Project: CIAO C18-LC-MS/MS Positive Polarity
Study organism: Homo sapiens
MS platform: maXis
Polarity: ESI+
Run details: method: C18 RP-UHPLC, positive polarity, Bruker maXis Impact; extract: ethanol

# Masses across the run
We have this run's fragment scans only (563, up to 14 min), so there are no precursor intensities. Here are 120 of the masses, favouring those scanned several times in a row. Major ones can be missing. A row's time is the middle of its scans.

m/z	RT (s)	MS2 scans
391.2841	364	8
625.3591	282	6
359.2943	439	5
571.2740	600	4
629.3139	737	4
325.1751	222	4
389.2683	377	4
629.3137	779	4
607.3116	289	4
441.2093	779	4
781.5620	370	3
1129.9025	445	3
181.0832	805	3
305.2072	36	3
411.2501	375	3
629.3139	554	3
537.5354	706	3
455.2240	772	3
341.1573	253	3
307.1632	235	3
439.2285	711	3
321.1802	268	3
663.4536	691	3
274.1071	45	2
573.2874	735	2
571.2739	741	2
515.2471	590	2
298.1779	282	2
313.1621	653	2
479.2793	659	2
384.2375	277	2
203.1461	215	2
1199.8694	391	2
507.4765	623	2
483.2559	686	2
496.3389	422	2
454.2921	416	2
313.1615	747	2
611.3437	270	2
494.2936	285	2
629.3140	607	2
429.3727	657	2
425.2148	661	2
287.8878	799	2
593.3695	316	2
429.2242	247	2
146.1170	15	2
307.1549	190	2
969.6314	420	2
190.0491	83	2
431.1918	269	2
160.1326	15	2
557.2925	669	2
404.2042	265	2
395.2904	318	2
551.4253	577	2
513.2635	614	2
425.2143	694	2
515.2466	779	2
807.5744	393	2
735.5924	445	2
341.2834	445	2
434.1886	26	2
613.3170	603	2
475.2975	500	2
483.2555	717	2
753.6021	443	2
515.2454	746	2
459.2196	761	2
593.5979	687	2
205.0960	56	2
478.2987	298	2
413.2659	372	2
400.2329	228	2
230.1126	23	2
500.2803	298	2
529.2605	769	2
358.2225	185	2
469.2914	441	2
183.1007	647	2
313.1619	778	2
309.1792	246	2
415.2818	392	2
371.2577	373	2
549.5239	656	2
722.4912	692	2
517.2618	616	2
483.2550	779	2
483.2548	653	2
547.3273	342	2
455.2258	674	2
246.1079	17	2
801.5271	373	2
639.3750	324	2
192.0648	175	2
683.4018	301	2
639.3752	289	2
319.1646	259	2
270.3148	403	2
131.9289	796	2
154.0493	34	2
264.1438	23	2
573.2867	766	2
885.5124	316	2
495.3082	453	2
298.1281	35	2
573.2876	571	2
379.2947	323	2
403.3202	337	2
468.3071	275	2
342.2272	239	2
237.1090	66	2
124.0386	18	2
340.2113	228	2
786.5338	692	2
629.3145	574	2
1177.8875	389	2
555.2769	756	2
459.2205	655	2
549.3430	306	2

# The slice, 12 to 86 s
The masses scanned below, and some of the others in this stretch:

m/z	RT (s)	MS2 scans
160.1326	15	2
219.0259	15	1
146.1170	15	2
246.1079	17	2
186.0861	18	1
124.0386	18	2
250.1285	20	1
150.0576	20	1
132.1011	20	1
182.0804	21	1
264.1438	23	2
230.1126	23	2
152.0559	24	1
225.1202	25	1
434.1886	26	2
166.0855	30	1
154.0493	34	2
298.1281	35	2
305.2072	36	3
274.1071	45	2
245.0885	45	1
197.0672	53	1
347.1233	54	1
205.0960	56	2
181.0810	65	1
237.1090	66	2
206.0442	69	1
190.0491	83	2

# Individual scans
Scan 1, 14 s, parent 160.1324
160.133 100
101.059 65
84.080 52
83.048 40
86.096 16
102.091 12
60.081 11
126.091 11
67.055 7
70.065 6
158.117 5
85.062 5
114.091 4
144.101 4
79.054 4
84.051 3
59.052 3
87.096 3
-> The ion is C8H18NO2+. Estimated probability 0.99.
Possible structures for C8H18NO2 [M]+ (probability): 0.31 (2-hydroxy-4-oxopentyl)-trimethylazanium, CC(=O)CC(O)C[N+](C)(C)C; 0.69 not listed

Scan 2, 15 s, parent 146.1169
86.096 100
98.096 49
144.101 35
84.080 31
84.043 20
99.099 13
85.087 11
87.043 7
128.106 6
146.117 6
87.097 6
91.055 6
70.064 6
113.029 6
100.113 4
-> Losses from the precursor: C2H4O2 to 86.096. Tentative composition C7H16NO2+. Estimated probability 0.87.

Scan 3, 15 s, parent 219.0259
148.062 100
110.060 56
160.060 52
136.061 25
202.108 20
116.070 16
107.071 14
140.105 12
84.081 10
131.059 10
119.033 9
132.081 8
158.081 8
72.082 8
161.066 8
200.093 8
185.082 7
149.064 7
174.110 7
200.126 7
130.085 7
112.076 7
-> Tentative composition C9H8NaO5+. Possibly formed in the source. Some main peaks are unassigned, so the spectrum may be mixed.

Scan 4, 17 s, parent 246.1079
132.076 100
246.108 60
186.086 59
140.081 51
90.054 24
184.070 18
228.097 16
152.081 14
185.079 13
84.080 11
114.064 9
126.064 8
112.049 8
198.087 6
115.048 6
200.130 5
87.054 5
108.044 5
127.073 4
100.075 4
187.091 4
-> Tentative composition C9H16N3O5+. Estimated probability 0.54.
Possible structures for C9H15N3O5 [M+H]+ (probability): 0.18 CN(CC(=O)O)C(=N)NCCCC(=O)C(=O)O (in silico); 0.82 not listed

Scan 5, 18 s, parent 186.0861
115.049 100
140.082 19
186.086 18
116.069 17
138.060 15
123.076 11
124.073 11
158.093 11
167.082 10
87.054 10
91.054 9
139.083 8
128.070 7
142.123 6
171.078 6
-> Small ions: 128.070 C6H10NO2+.

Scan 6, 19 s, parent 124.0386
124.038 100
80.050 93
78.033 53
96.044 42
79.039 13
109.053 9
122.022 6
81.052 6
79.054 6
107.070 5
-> Losses from the precursor: CO to 96.044, CO2 to 80.050, CH2O2 to 78.033. [M+H]+ of C6H5NO2, probably nicotinic acid, O=C(O)c1cccnc1. Estimated probability 0.89.
Possible structures for C6H5NO2 [M+H]+ (probability): 0.89 nicotinic acid, O=C(O)c1cccnc1; 0.11 not listed

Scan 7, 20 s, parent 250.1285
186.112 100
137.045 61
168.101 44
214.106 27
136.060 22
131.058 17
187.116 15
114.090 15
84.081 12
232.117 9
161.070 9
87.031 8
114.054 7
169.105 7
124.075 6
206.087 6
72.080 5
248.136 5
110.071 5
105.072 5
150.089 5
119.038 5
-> Ion C10H20NO6+, likely [M+H]+ of C10H19NO6; structure open. Estimated probability 0.93. Likely class: Carboxylic acids and derivatives.
Possible structures for C10H19NO6 [M+H]+ (probability): 0.30 CC(C)C(NCC(=O)C(O)C(O)CO)C(=O)O; 0.08 O=C(O)CCCCNCC1(O)OCC(O)C1O; 0.62 not listed

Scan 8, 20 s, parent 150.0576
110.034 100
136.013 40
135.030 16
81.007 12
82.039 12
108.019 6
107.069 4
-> Tentative composition C5H12NO2S+. Some main peaks are unassigned, so the spectrum may be mixed.

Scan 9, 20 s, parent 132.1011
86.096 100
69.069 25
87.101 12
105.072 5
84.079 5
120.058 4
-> Losses from the precursor: CH2O2 to 86.096. [M+H]+ of C6H13NO2; a weak lead is Leucine, CC(C)CC(N)C(=O)O or something close to it. Estimated probability 0.62.

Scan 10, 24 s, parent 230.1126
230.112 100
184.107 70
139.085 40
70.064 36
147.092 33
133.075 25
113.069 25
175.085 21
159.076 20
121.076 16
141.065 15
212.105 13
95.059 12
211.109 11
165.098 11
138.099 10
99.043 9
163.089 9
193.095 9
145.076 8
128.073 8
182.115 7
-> Losses from the precursor: CH2O2 to 184.107. Tentative composition C9H16N3O4+. This scan alone may not settle the call. Estimated probability 0.80.

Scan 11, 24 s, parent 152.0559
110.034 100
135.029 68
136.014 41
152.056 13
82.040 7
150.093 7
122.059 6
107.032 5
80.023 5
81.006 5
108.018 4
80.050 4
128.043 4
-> Losses from the precursor: NH3 to 135.029. The ion is C5H6N5O+. Estimated probability 0.90. Likely class: Imidazopyrimidines. This scan alone may not settle the call.

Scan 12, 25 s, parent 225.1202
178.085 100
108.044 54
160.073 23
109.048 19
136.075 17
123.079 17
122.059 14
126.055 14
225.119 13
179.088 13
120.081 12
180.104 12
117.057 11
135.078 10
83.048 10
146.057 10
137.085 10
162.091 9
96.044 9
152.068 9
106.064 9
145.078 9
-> Not annotated.

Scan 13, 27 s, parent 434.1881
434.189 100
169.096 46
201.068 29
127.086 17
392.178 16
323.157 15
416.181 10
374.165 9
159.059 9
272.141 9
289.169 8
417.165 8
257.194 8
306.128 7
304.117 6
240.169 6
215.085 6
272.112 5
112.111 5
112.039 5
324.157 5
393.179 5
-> Losses from the precursor: C2H4O2 to 374.165. Ion C17H32N5O4S2+, likely [M+H]+ of C17H31N5O4S2; structure open. This scan alone may not settle the call. Estimated probability 0.80.

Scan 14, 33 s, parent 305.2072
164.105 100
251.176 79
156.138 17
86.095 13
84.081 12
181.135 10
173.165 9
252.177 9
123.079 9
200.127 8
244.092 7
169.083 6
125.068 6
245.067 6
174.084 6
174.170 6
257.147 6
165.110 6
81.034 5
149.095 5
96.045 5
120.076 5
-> Small ions: 156.138 C9H18NO+.

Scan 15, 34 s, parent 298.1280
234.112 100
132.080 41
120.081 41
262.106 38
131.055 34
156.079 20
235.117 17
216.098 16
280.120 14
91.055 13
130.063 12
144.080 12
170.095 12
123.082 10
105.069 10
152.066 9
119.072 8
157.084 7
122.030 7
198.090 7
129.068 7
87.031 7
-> Ion C14H20NO6+, likely [M+H]+ of C14H19NO6; structure open. Estimated probability 0.96.
Possible structures for C14H19NO6 [M+H]+ (probability): 0.28 O=C(O)C(Cc1ccccc1)NCC1(O)OCC(O)C1O; 0.05 O=CC(NC(Cc1ccccc1)C(=O)O)C(O)C(O)CO (in silico); 0.03 O=C(O)C(Cc1ccccc1)N=CC(O)C(O)C(O)CO (in silico); 0.64 not listed

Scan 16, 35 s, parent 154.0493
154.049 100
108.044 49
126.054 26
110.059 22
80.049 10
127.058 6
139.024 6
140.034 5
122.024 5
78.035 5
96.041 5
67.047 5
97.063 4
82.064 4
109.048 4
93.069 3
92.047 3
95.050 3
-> Losses from the precursor: CO to 126.054, CO2 to 110.059, CH2O2 to 108.044, C2H2O3 to 80.049. Ion C7H8NO3+, likely [M+H]+ of C7H7NO3; structure open. This scan alone may not settle the call. Estimated probability 0.90.
Possible structures for C7H7NO3 [M+H]+ (probability): 0.25 5-Aminosalicylic acid, Nc1ccc(O)c(C(=O)O)c1; 0.75 not listed

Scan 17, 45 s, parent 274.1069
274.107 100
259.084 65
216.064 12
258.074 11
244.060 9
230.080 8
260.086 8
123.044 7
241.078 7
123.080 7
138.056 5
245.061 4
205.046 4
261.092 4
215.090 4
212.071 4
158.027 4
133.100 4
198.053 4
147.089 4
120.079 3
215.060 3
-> Tentative composition C15H16NO4+. This scan alone may not settle the call.

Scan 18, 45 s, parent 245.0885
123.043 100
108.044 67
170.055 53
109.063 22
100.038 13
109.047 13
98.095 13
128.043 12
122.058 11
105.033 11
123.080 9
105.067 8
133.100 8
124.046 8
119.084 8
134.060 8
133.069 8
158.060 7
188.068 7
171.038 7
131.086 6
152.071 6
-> Small ions: 170.055 C6H8N3O3+, 119.084 C9H11+, 108.044 C6H6NO+, 100.038 C4H6NO2+.

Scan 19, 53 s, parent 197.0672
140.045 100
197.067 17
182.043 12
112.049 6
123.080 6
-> Tentatively 1,7-dimethyluric acid, Cn1c(=O)[nH]c2[nH]c(=O)n(C)c2c1=O (C7H8N4O3, [M+H]+). Estimated probability 0.57. Likely class: Imidazopyrimidines.
Possible structures for C7H8N4O3 [M+H]+ (probability): 0.57 1,7-dimethyluric acid, Cn1c(=O)[nH]c2[nH]c(=O)n(C)c2c1=O; 0.03 6,8-dihydroxy-3,7-dimethylpurin-2-one, Cn1c(=O)[nH]c(=O)c2c1[nH]c(=O)n2C; 0.40 not listed

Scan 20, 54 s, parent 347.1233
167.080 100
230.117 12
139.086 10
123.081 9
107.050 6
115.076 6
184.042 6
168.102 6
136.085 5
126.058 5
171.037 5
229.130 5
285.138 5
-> Tentative composition C17H19N2O6+. Estimated probability 0.76.
Possible structures for C17H18N2O6 [M+H]+ (probability): 0.09 COC(=O)c1ccc(OC(=O)CN2C(=O)NC3(CCCC3)C2=O)cc1; 0.04 O=C(O)C1=NC(C(=O)O)CC(C=CNCCc2ccc(O)c(O)c2)=C1; 0.87 not listed

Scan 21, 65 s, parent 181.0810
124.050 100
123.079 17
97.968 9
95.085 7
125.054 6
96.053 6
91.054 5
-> Small ions: 124.050 C5H6N3O+, 95.085 C7H11+, 91.054 C7H7+.

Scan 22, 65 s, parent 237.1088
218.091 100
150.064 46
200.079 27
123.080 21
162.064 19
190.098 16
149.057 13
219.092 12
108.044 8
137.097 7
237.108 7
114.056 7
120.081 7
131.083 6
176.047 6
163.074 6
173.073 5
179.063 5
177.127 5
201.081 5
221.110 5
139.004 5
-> Unknown.

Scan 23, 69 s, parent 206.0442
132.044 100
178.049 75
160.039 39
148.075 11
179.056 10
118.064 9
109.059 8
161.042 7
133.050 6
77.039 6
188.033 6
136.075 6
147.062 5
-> C10H7NO4, seen as [M+H]+. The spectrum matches xanthurenic acid, O=C(O)c1cc(O)c2cccc(O)c2n1 (MSI level 2). A positional isomer or stereoisomer could give the same spectrum.

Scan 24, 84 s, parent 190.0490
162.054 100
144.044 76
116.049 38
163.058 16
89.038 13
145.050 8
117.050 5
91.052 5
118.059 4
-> [M+H]+ of C10H7NO3. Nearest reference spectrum Kynurenic acid, O=C(O)c1cc(O)c2ccccc2n1; the fit is partial, so an isomer is as likely. The isomer 1-oxo-1,2-dihydroisoquinoline-3-carboxylic acid (O=C(O)c1cc2ccccc2c(=O)[nH]1) fits about as well.

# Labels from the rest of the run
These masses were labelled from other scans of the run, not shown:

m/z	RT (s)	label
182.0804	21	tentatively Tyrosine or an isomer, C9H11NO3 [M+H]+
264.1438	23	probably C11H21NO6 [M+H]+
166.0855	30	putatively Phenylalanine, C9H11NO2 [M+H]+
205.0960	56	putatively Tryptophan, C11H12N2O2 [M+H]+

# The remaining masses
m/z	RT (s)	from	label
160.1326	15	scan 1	C8H18NO2+
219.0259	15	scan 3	tentatively C9H8NaO5+ (the spectrum may be mixed)
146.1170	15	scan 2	tentatively C7H16NO2+
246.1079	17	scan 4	tentatively C9H16N3O5+
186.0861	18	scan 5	unlabelled
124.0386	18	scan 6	likely nicotinic acid, C6H5NO2 [M+H]+
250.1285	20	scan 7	probably C10H19NO6 [M+H]+
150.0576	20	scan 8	tentatively C5H12NO2S+ (the spectrum may be mixed)
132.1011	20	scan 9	tentatively Leucine or an isomer, C6H13NO2 [M+H]+
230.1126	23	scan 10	tentatively C9H16N3O4+
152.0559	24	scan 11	probably C5H6N5O+
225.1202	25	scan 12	unlabelled
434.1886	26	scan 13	probably C17H31N5O4S2 [M+H]+
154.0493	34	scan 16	probably C7H7NO3 [M+H]+
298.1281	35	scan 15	probably C14H19NO6 [M+H]+
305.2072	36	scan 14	unlabelled
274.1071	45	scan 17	tentatively C15H16NO4+
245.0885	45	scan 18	unlabelled
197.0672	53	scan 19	tentatively 1,7-dimethyluric acid, C7H8N4O3 [M+H]+
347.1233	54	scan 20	tentatively C17H19N2O6+
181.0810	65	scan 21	unlabelled
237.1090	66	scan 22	unlabelled
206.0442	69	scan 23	putatively xanthurenic acid, C10H7NO4 [M+H]+
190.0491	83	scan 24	tentatively Kynurenic acid or an isomer, C10H7NO3 [M+H]+